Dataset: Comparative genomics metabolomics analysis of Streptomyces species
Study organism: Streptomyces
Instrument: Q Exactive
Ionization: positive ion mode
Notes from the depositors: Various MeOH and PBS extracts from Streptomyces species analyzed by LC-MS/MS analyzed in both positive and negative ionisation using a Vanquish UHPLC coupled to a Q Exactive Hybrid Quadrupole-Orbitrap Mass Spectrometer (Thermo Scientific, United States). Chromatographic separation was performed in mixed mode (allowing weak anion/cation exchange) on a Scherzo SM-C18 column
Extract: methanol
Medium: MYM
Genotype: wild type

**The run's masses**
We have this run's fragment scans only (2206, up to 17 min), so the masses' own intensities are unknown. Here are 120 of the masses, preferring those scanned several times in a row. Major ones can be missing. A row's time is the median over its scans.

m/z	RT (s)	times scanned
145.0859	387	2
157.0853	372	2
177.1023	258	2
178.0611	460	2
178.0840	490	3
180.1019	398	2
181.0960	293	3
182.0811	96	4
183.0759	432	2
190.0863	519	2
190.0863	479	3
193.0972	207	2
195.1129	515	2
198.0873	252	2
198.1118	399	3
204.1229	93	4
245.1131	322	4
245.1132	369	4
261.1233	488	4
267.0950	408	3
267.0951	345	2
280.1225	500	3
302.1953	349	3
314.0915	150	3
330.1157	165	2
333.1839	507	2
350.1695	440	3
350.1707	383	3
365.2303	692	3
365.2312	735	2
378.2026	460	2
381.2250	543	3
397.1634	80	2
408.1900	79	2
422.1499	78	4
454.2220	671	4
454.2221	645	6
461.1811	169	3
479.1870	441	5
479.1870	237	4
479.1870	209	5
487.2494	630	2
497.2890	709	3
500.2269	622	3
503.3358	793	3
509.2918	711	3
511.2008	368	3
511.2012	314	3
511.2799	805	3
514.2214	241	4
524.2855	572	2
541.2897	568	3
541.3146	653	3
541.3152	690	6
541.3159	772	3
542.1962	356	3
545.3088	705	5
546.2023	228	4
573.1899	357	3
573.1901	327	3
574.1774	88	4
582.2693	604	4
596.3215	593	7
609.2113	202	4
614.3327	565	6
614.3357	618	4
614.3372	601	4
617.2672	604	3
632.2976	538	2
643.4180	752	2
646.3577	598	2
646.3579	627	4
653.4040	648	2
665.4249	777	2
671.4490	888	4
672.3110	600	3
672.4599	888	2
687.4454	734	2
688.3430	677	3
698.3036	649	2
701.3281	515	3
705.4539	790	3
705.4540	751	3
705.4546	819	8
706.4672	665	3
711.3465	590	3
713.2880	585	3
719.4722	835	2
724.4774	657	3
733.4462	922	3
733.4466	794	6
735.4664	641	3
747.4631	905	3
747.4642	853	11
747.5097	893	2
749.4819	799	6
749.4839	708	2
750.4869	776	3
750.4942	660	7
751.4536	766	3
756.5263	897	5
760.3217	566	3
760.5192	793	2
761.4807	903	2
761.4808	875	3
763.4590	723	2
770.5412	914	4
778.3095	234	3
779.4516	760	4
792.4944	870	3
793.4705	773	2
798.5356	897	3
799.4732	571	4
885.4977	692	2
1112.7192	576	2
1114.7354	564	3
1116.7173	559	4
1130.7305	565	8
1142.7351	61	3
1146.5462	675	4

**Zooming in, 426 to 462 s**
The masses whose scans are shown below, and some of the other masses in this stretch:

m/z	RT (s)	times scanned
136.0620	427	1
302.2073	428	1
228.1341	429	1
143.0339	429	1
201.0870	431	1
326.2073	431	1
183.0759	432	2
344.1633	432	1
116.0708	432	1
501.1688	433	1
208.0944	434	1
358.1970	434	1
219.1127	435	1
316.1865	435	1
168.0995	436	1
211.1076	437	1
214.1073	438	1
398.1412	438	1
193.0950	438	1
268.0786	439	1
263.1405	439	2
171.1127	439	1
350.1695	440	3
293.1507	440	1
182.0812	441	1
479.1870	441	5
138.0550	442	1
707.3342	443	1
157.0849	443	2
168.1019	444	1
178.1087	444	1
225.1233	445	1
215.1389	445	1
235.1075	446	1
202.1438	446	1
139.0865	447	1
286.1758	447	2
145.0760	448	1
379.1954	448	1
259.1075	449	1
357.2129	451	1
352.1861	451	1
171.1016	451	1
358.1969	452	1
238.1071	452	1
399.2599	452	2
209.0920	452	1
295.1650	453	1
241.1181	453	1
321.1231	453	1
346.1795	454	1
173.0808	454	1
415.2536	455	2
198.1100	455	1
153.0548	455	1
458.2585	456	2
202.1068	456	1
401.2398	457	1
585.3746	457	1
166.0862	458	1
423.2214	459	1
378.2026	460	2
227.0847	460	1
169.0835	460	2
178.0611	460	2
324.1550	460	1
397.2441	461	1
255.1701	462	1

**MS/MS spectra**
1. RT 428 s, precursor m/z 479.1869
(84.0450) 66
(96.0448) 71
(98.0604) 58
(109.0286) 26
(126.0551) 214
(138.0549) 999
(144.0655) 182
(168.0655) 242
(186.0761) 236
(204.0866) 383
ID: [M+H-H2O]+ of C19H32N2O13; probably (NAG)(NAM)-None, CC(=O)NC1C(OC2C(CO)OC(O)C(NC(C)=O)C2OC(C)C(=O)O)OC(CO)C(O)C1O or a near isomer. (p = 0.82). Likely class: Organooxygen compounds.
Assigned peaks: 84.0450: C4H6NO+; 96.0448: C5H6NO+; 98.0604: C5H8NO+; 126.0551: C6H8NO2+; 138.0549: C7H8NO2+; 144.0655: C6H10NO3+; 168.0655: C8H10NO3+; 186.0761: C8H12NO4+; 204.0866: C8H14NO5+
Candidates, with the chance of each: 24% (NAG)(NAM)-None, CC(=O)NC1C(OC2C(CO)OC(O)C(NC(C)=O)C2OC(C)C(=O)O)OC(CO)C(O)C1O as [M+H-H2O]+; 7% (NAG)(anNAM)-None, CC(=O)NC1C(OC2C3COC(O3)C(NC(C)=O)C2OC(C)C(=O)O)OC(CO)C(O)C1O as [M+H]+; 7% beta-MurNAc-(1->4)-GlcpNAc, CC(=O)NC1C(O)OC(CO)C(OC2OC(CO)C(O)C(OC(C)C(=O)O)C2NC(C)=O)C1O as [M+H-H2O]+; 3% CC(=O)NC1C(OC(=O)C(C)OC2C(O)C(CO)OC(O)C2NC(C)=O)OC(CO)C(O)C1O as [M+H-H2O]+; 59% none of these

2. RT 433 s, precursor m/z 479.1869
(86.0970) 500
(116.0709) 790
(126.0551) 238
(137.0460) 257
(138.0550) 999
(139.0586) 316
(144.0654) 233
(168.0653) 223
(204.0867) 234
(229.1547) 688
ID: Tentative composition C19H31N2O12+. (p = 0.81).
Assigned peaks: 86.0970: C5H12N+; 116.0709: C5H10NO2+; 126.0551: C6H8NO2+; 138.0550: C7H8NO2+; 144.0654: C6H10NO3+; 168.0653: C8H10NO3+; 204.0867: C8H14NO5+; 229.1547: C11H21N2O3+

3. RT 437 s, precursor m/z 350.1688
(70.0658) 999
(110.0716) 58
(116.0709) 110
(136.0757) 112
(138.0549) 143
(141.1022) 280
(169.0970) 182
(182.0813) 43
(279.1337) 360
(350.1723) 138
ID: Fragments with one fitting formula: 169.0970 C8H13N2O2+, 141.1022 C7H13N2O+, 138.0549 C7H8NO2+, 136.0757 C8H10NO+, 116.0709 C5H10NO2+, 110.0716 C5H8N3+.

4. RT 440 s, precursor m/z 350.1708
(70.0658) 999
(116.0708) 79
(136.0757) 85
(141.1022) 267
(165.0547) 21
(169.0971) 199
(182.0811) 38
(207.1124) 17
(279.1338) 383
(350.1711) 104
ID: [M+H]+ of C17H23N3O5; probably Ala-Pro-Tyr, CC(N)C(=O)N1CCCC1C(=O)NC(Cc1ccc(O)cc1)C(=O)O or a near isomer. (p = 0.74).
Assigned peaks: 70.0658: C4H8N+; 116.0708: C5H10NO2+; 136.0757: C8H10NO+; 141.1022: C7H13N2O+; 169.0971: C8H13N2O2+; 279.1338: C14H19N2O4+ loss of C3H5NO; 350.1711: precursor

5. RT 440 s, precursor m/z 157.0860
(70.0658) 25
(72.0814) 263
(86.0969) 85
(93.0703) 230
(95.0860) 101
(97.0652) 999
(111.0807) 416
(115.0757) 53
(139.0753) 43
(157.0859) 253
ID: Composition C8H13O3+; not identified further. (p = 1.00).
Assigned peaks: 93.0703: C7H9+ loss of CH2O2 + H2O; 95.0860: C7H11+ loss of CH2O3; 97.0652: C6H9O+ loss of C2H4O2; 111.0807: C7H11O+ loss of CH2O2; 115.0757: C6H11O2+ loss of C2H2O; 139.0753: C8H11O2+ loss of H2O; 157.0859: precursor

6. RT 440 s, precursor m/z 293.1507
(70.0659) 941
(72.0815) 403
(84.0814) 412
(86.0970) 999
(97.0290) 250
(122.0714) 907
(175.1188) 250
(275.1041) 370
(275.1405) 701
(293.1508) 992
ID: Losses from the precursor: H2O to 275.1405. Fragments with one fitting formula: 97.0290 C5H5O2+, 86.0970 C5H12N+, 84.0814 C5H10N+. Possible markers: 86.0970 (leucine or isoleucine immonium), 84.0814 (lysine or pipecolate immonium).

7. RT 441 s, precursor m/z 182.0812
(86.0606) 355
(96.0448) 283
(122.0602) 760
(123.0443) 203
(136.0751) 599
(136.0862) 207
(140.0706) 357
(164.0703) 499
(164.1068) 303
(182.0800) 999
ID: Ion C9H12NO3+, likely [M+H]+ of C9H11NO3; structure open. (p = 0.85).
Assigned peaks: 86.0606: C4H8NO+ loss of C5H4O2; 96.0448: C5H6NO+ loss of C4H6O2; 122.0602: C7H8NO+ loss of C2H4O2; 123.0443: C7H7O2+ loss of C2H5NO; 136.0751: C8H10NO+ loss of CH2O2; 140.0706: C7H10NO2+ loss of C2H2O; 164.0703: C9H10NO2+ loss of H2O; 182.0800: precursor
Candidates for C9H11NO3 [M+H]+, with the chance of each: 17% Tyrosine, NC(Cc1ccc(O)cc1)C(=O)O; 83% none of these

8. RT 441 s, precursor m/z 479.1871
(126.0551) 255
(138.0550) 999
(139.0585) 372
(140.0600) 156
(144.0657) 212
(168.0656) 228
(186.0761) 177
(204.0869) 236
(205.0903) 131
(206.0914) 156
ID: [M+H-H2O]+ of C19H32N2O13; probably (NAG)(NAM)-None, CC(=O)NC1C(OC2C(CO)OC(O)C(NC(C)=O)C2OC(C)C(=O)O)OC(CO)C(O)C1O or a near isomer. (p = 0.78). Likely class: Organooxygen compounds.
Assigned peaks: 126.0551: C6H8NO2+; 138.0550: C7H8NO2+; 144.0657: C6H10NO3+; 168.0656: C8H10NO3+; 186.0761: C8H12NO4+; 204.0869: C8H14NO5+
Candidates, with the chance of each: 7% (NAG)(NAM)-None, CC(=O)NC1C(OC2C(CO)OC(O)C(NC(C)=O)C2OC(C)C(=O)O)OC(CO)C(O)C1O as [M+H-H2O]+; 4% (NAG)(anNAM)-None, CC(=O)NC1C(OC2C3COC(O3)C(NC(C)=O)C2OC(C)C(=O)O)OC(CO)C(O)C1O as [M+H]+; 89% none of these

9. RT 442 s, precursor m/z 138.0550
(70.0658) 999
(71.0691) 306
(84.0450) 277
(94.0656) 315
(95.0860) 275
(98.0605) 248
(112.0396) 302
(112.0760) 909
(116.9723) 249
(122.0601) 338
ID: Composition C7H8NO2+; not identified further. Possibly formed in the source. (p = 0.93).
Assigned peaks: 84.0450: C4H6NO+ loss of C3H2O; 94.0656: C6H8N+ loss of CO2; 112.0396: C5H6NO2+ loss of C2H2

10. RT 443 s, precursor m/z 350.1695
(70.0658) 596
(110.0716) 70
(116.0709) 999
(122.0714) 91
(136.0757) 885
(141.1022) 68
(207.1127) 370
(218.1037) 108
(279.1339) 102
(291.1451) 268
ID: [M+H]+ of C17H23N3O5; a weak lead is Ala-Tyr-Pro, CC(N)C(=O)NC(Cc1ccc(O)cc1)C(=O)N1CCCC1C(=O)O or something close to it. (p = 0.70).
Assigned peaks: 70.0658: C4H8N+; 110.0716: C5H8N3+; 116.0709: C5H10NO2+; 122.0714: C6H8N3+; 136.0757: C8H10NO+; 141.1022: C7H13N2O+; 207.1127: C11H15N2O2+; 279.1339: C14H19N2O4+ loss of C3H5NO

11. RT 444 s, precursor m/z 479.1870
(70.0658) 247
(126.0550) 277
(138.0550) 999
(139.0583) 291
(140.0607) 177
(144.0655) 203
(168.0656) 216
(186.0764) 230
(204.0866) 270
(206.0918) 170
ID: [M+H-H2O]+ of C19H32N2O13; probably (NAG)(NAM)-None, CC(=O)NC1C(OC2C(CO)OC(O)C(NC(C)=O)C2OC(C)C(=O)O)OC(CO)C(O)C1O or a near isomer. (p = 0.76). Likely class: Organooxygen compounds.
Assigned peaks: 70.0658: C4H8N+; 126.0550: C6H8NO2+; 138.0550: C7H8NO2+; 144.0655: C6H10NO3+; 168.0656: C8H10NO3+; 186.0764: C8H12NO4+; 204.0866: C8H14NO5+
Candidates, with the chance of each: 7% (NAG)(NAM)-None, CC(=O)NC1C(OC2C(CO)OC(O)C(NC(C)=O)C2OC(C)C(=O)O)OC(CO)C(O)C1O as [M+H-H2O]+; 4% (NAG)(anNAM)-None, CC(=O)NC1C(OC2C3COC(O3)C(NC(C)=O)C2OC(C)C(=O)O)OC(CO)C(O)C1O as [M+H]+; 89% none of these

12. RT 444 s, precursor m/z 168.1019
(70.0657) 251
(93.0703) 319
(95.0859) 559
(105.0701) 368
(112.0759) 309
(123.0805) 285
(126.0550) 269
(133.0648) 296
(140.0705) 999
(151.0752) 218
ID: Ion C9H14NO2+, likely [M+H]+ of C9H13NO2; structure open. (p = 0.85).
Assigned peaks: 70.0657: C4H8N+ loss of C5H6O2; 93.0703: C7H9+ loss of C2H5NO2; 95.0859: C7H11+ loss of C2H3NO2; 105.0701: C8H9+ loss of CH5NO2; 112.0759: C6H10NO+ loss of C3H4O; 123.0805: C8H11O+ loss of CH3NO; 126.0550: C6H8NO2+ loss of C3H6; 133.0648: C9H9O+ loss of H2O + NH3; 140.0705: C7H10NO2+ loss of C2H4; 151.0752: C9H11O2+ loss of NH3
Candidates for C9H13NO2 [M+H]+, with the chance of each: 46% pyrithyldione, CCC1(CC)C(=O)C=CN=C1O; 4% 2,5-Dihydrophenylalanine, NC(CC1=CCC=CC1)C(=O)O; 50% none of these

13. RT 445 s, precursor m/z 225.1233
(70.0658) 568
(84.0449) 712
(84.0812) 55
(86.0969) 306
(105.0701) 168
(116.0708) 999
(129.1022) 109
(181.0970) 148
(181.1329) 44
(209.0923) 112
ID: Composition C11H17N2O3+; not identified further. (p = 1.00). Likely class: Carboxylic acids and derivatives.
Assigned peaks: 70.0658: C4H8N+; 84.0449: C4H6NO+; 84.0812: C5H10N+; 86.0969: C5H12N+; 105.0701: C8H9+; 116.0708: C5H10NO2+; 129.1022: C6H13N2O+ loss of C5H4O2; 181.0970: C9H13N2O2+ loss of C2H4O; 181.1329: C10H17N2O+ loss of CO2; 209.0923: C10H13N2O3+ loss of CH4

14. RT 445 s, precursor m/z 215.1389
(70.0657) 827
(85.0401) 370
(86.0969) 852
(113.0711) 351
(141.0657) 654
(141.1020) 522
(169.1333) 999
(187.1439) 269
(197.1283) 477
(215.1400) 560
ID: Ion C10H19N2O3+, likely [M+H]+ of C10H18N2O3; structure open. (p = 0.96).
Assigned peaks: 70.0657: C4H8N+; 85.0401: C3H5N2O+; 86.0969: C5H12N+; 113.0711: C5H9N2O+; 141.0657: C6H9N2O2+ loss of C4H10O; 141.1020: C7H13N2O+ loss of C3H6O2; 169.1333: C9H17N2O+ loss of CH2O2; 187.1439: C9H19N2O2+ loss of CO; 197.1283: C10H17N2O2+ loss of H2O; 215.1400: precursor
Candidates for C10H18N2O3 [M+H]+, with the chance of each: 10% 3-butan-2-yl-6-(1-hydroxyethyl)piperazine-2,5-dione, CCC(C)C1NC(=O)C(C(C)O)NC1=O (in silico); 6% CC(C)CC1NC(=O)C(C(C)O)NC1=O; 84% none of these

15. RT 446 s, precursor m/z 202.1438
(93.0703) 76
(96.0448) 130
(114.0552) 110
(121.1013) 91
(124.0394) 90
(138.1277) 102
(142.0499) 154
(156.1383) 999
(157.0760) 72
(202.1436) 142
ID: Composition C10H20NO3+; not identified further. (p = 1.00).
Assigned peaks: 93.0703: C7H9+; 96.0448: C5H6NO+; 114.0552: C5H8NO2+ loss of C5H12O; 121.1013: C9H13+; 138.1277: C9H16N+ loss of CH2O2 + H2O; 156.1383: C9H18NO+ loss of CH2O2; 202.1436: precursor

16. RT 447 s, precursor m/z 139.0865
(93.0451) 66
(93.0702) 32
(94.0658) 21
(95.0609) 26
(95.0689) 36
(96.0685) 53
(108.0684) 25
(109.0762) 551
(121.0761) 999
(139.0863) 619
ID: Ion C7H11N2O+, likely [M+H]+ of C7H10N2O; structure open. (p = 0.92).
Assigned peaks: 93.0451: C5H5N2+ loss of C2H6O; 109.0762: C6H9N2+ loss of CH2O; 121.0761: C7H9N2+ loss of H2O; 139.0863: precursor
Candidates for C7H10N2O [M+H]+, with the chance of each: 30% 2-(3-methylpyrazin-2-yl)ethanol, Cc1nccnc1CCO; 21% 2-(6-methylpyrazin-2-yl)ethanol, Cc1cncc(CCO)n1; 5% 2-(5-methylpyrazin-2-yl)ethanol, Cc1cnc(CCO)cn1; 3% 3-(2-methyl-1H-imidazol-5-yl)prop-2-en-1-ol, Cc1ncc(C=CCO)[nH]1; 41% none of these

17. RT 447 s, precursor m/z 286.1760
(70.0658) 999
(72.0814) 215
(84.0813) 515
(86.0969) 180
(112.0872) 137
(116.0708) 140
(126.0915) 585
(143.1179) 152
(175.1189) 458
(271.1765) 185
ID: Ion C13H24N3O4+, likely [M+H]+ of C13H23N3O4; structure open. (p = 0.95).
Assigned peaks: 70.0658: C4H8N+; 72.0814: C4H10N+; 84.0813: C5H10N+; 86.0969: C5H12N+; 112.0872: C5H10N3+; 116.0708: C5H10NO2+; 126.0915: C7H12NO+; 143.1179: C7H15N2O+

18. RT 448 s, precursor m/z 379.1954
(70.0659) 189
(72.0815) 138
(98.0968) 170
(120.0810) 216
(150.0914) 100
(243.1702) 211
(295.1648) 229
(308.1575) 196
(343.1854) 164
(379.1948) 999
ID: Ion C16H28N4NaO5+, likely [M+Na]+ of C16H28N4O5; structure open. Another ion of the same compound would help confirm this. (p = 0.90).
Assigned peaks: 70.0659: C4H8N+; 72.0815: C4H10N+; 98.0968: C6H12N+; 120.0810: C8H10N+; 150.0914: C9H12NO+; 243.1702: C12H23N2O3+; 295.1648: C15H23N2O4+ loss of CH5N2NaO; 308.1575: C13H23N3NaO4+ loss of C3H5NO; 379.1948: precursor

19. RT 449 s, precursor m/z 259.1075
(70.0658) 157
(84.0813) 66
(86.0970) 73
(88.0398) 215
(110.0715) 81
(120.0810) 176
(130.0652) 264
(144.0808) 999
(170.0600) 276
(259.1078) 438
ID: Ion C14H15N2O3+, likely [M+H]+ of C14H14N2O3; structure open. (p = 0.79).
Assigned peaks: 70.0658: C4H8N+; 84.0813: C5H10N+; 88.0398: C3H6NO2+; 120.0810: C8H10N+; 130.0652: C9H8N+; 144.0808: C10H10N+; 170.0600: C11H8NO+ loss of C3H7NO2; 259.1078: precursor

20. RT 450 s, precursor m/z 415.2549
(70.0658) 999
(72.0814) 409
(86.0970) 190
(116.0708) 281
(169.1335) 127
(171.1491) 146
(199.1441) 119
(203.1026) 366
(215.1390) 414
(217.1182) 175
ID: Ion C19H35N4O6+, likely [M+H]+ of C19H34N4O6; structure open. (p = 0.94).
Assigned peaks: 70.0658: C4H8N+; 72.0814: C4H10N+; 86.0970: C5H12N+; 116.0708: C5H10NO2+; 169.1335: C9H17N2O+; 171.1491: C9H19N2O+; 199.1441: C10H19N2O2+; 203.1026: C8H15N2O4+; 215.1390: C10H19N2O3+; 217.1182: C9H17N2O4+

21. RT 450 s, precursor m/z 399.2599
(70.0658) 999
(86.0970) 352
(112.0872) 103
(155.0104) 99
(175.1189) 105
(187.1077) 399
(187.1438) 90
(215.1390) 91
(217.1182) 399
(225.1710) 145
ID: Ion C19H35N4O5+, likely [M+H]+ of C19H34N4O5; structure open. (p = 0.77).
Assigned peaks: 70.0658: C4H8N+; 86.0970: C5H12N+; 112.0872: C5H10N3+; 175.1189: C6H15N4O2+; 187.1077: C8H15N2O3+; 187.1438: C9H19N2O2+; 215.1390: C10H19N2O3+; 217.1182: C9H17N2O4+; 225.1710: C11H21N4O+

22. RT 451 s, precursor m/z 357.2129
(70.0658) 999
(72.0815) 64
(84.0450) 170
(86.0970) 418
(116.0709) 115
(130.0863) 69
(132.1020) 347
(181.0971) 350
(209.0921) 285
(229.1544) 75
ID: Elutes with scan 18, and together they fit one molecule, C16H28N4O5, as [M+Na]+ there and [M+H]+ here. That would make the ion C16H29N4O5+.
Assigned peaks: 70.0658: C4H8N+; 72.0815: C4H10N+; 84.0450: C4H6NO+; 86.0970: C5H12N+; 116.0709: C5H10NO2+; 130.0863: C6H12NO2+; 132.1020: C6H14NO2+; 181.0971: C9H13N2O2+; 209.0921: C10H13N2O3+; 229.1544: C11H21N2O3+
Candidates for C16H28N4O5 [M+H]+, with the chance of each: 12% Gln-Leu-Pro, CC(C)CC(NC(=O)C(N)CCC(N)=O)C(=O)N1CCCC1C(=O)O; 8% Gln-Ile-Pro, CCC(C)C(NC(=O)C(N)CCC(N)=O)C(=O)N1CCCC1C(=O)O; 80% none of these

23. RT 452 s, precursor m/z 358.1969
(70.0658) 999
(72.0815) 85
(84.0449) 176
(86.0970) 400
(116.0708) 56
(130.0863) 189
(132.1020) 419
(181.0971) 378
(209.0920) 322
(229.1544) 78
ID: Ion C16H28N3O6+, likely [M+H]+ of C16H27N3O6; structure open. (p = 0.99).
Assigned peaks: 70.0658: C4H8N+; 72.0815: C4H10N+; 84.0449: C4H6NO+; 86.0970: C5H12N+; 116.0708: C5H10NO2+; 130.0863: C6H12NO2+; 132.1020: C6H14NO2+; 181.0971: C9H13N2O2+; 209.0920: C10H13N2O3+; 229.1544: C11H21N2O3+
Candidates for C16H27N3O6 [M+H]+, with the chance of each: 15% Glu-Pro-Ile, CCC(C)C(NC(=O)C1CCCN1C(=O)C(N)CCC(=O)O)C(=O)O; 8% Glu-Pro-Leu, CC(C)CC(NC(=O)C1CCCN1C(=O)C(N)CCC(=O)O)C(=O)O; 6% Glu-Ile-Pro, CCC(C)C(NC(=O)C(N)CCC(=O)O)C(=O)N1CCCC1C(=O)O; 71% none of these

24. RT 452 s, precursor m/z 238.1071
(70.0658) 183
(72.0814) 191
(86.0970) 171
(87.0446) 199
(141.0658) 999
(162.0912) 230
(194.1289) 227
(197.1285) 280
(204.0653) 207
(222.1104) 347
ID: Tentative composition C12H16NO4+.

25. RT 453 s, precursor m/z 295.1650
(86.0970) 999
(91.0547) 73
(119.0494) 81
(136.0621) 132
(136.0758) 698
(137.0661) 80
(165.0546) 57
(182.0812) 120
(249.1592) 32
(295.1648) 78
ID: Formula C15H22N2O4, ion [M+H]+. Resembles Ile-Tyr (CCC(C)C(N)C(=O)NC(Cc1ccc(O)cc1)C(=O)O) but not peak for peak; possibly an isomer.
Assigned peaks: 86.0970: C5H12N+; 91.0547: C7H7+; 119.0494: C8H7O+; 136.0758: C8H10NO+; 165.0546: C9H9O3+; 182.0812: C9H12NO3+; 249.1592: C14H21N2O2+ loss of CH2O2; 295.1648: precursor

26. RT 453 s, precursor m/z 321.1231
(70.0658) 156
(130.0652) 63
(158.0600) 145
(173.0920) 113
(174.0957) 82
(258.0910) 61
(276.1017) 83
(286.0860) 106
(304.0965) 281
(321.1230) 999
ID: Composition C19H17N2O3+; not identified further. (p = 0.90).
Assigned peaks: 70.0658: C4H8N+; 130.0652: C9H8N+; 158.0600: C10H8NO+; 258.0910: C18H12NO+ loss of CH5NO2; 276.1017: C18H14NO2+ loss of CH3NO; 286.0860: C19H12NO2+ loss of H2O + NH3; 304.0965: C19H14NO3+ loss of NH3; 321.1230: precursor

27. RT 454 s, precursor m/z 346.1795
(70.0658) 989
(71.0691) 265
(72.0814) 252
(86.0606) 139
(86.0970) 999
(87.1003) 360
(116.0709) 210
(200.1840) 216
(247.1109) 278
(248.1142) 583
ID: Ion C15H28N3O4S+, likely [M+H]+ of C15H27N3O4S; structure open. (p = 0.93).
Assigned peaks: 70.0658: C4H8N+; 72.0814: C4H10N+; 86.0606: C4H8NO+; 86.0970: C5H12N+; 116.0709: C5H10NO2+; 247.1109: C10H19N2O3S+ loss of C5H9NO

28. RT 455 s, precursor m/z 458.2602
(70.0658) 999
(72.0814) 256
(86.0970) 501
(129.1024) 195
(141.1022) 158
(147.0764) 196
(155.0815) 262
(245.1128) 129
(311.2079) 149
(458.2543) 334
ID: Tentative composition C20H36N5O7+. This scan alone may not settle the call. (p = 0.71).
Assigned peaks: 70.0658: C4H8N+; 72.0814: C4H10N+; 86.0970: C5H12N+; 129.1024: C6H13N2O+; 141.1022: C7H13N2O+; 147.0764: C5H11N2O3+; 155.0815: C7H11N2O2+; 245.1128: C10H17N2O5+; 311.2079: C15H27N4O3+

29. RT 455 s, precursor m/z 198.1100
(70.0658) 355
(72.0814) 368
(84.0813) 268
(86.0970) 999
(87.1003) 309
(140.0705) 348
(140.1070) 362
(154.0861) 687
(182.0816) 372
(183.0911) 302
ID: Fragments with one fitting formula: 154.0861 C8H12NO2+, 140.0705 C7H10NO2+, 86.0970 C5H12N+, 84.0813 C5H10N+, 72.0814 C4H10N+. Possible markers: 86.0970 (leucine or isoleucine immonium), 84.0813 (lysine or pipecolate immonium).

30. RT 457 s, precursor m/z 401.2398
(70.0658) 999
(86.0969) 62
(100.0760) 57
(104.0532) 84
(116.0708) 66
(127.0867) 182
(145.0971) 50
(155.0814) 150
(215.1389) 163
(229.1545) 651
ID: Ion C18H33N4O6+, likely [M+H]+ of C18H32N4O6; structure open. (p = 0.93).
Assigned peaks: 70.0658: C4H8N+; 86.0969: C5H12N+; 100.0760: C5H10NO+; 116.0708: C5H10NO2+; 127.0867: C6H11N2O+; 145.0971: C6H13N2O2+; 155.0814: C7H11N2O2+; 215.1389: C10H19N2O3+; 229.1545: C11H21N2O3+

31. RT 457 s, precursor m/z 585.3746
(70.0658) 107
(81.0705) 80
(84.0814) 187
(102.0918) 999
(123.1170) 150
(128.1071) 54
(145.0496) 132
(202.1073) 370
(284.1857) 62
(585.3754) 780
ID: Tentative composition C30H53N2O9+. (p = 0.69).
Assigned peaks: 70.0658: C4H8N+; 81.0705: C6H9+; 84.0814: C5H10N+; 102.0918: C5H12NO+; 123.1170: C9H15+; 128.1071: C7H14NO+; 145.0496: C6H9O4+; 202.1073: C9H16NO4+; 284.1857: C15H26NO4+; 585.3754: precursor
Candidates for C30H52N2O9 [M+H]+, with the chance of each: 10% CC1(C)CC(OC(=O)CCC(=O)OC2CC(C)(C)N(CCOC(=O)CCC(=O)O)C(C)(C)C2)CC(C)(C)N1CCO (in silico); 90% none of these

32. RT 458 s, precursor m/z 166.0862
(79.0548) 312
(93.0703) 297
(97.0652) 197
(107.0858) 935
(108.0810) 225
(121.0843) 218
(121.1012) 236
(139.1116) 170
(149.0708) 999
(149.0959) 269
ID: Ion C9H12NO2+, likely [M+H]+ of C9H11NO2; structure open. (p = 0.82).
Assigned peaks: 79.0548: C6H7+ loss of C3H5NO2; 93.0703: C7H9+ loss of C2H3NO2; 97.0652: C6H9O+ loss of C3H3NO; 107.0858: C8H11+ loss of CHNO2; 108.0810: C7H10N+ loss of C2H2O2

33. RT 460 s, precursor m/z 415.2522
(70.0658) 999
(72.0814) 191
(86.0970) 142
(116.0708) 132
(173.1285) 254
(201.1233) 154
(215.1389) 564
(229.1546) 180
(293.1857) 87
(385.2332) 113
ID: Fragments with one fitting formula: 173.1285 C8H17N2O2+, 116.0708 C5H10NO2+, 86.0970 C5H12N+.

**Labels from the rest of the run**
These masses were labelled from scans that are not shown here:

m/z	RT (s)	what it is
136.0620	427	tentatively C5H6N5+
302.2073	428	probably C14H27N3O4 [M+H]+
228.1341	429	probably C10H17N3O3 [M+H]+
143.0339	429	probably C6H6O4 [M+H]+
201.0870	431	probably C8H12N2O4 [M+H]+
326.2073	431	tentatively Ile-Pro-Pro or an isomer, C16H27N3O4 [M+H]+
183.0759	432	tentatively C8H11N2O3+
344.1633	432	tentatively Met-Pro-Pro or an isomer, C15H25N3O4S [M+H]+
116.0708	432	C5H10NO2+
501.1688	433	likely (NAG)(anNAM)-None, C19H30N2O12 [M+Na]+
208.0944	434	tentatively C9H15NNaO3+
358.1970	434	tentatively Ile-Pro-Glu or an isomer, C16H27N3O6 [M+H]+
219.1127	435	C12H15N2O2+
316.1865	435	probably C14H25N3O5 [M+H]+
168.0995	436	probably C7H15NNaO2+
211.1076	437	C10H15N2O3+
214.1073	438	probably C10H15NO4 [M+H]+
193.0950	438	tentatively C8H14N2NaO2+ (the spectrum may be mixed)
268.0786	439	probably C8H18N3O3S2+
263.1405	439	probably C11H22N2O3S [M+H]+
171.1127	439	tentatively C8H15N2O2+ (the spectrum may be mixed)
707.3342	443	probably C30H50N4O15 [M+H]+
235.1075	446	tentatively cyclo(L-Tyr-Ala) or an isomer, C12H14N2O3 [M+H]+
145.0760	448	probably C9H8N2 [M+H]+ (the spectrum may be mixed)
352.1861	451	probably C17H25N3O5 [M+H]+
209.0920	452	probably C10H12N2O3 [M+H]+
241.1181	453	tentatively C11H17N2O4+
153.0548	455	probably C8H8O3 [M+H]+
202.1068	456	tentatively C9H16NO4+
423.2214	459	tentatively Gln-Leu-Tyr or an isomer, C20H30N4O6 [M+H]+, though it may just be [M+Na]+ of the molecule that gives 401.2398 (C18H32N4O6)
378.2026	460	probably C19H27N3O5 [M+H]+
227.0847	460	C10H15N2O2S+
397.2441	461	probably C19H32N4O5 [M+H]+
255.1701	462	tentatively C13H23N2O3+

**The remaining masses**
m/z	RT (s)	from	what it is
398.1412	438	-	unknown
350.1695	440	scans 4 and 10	likely Ala-Pro-Tyr or an isomer, C17H23N3O5 [M+H]+
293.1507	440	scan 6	unknown
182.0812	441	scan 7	probably C9H11NO3 [M+H]+
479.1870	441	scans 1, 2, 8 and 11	likely (NAG)(NAM)-None or an isomer, C19H32N2O13 [M+H-H2O]+
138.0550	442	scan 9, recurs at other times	C7H8NO2+ (perhaps background, or a peak's tail)
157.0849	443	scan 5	C8H13O3+
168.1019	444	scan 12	probably C9H13NO2 [M+H]+
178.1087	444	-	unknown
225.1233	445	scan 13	C11H17N2O3+
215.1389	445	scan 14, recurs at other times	probably C10H18N2O3 [M+H]+ (perhaps background, or a peak's tail)
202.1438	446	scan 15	C10H20NO3+
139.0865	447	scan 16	probably C7H10N2O [M+H]+
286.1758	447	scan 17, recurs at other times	probably C13H23N3O4 [M+H]+ (perhaps background, or a peak's tail)
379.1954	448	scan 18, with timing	probably [M+Na]+ of the molecule that gives 357.2129 (C16H28N4O5)
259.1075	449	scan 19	probably C14H14N2O3 [M+H]+
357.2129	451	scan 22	probably C16H28N4O5 [M+H]+
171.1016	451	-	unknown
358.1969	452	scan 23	probably C16H27N3O6 [M+H]+
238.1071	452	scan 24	tentatively C12H16NO4+
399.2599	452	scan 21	probably C19H34N4O5 [M+H]+
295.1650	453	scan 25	tentatively Ile-Tyr or an isomer, C15H22N2O4 [M+H]+
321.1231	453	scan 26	C19H17N2O3+
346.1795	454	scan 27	probably C15H27N3O4S [M+H]+
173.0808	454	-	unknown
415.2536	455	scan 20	probably C19H34N4O6 [M+H]+
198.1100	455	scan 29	unknown
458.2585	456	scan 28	tentatively C20H36N5O7+
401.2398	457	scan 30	probably C18H32N4O6 [M+H]+
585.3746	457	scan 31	tentatively C30H53N2O9+
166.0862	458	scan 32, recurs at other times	probably C9H11NO2 [M+H]+ (perhaps background, or a peak's tail)
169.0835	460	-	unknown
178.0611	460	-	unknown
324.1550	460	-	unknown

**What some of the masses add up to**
- At 451 s, 2 masses probably come from one molecule, C16H28N4O5: 357.2129 [M+H]+ and 379.1954 [M+Na]+.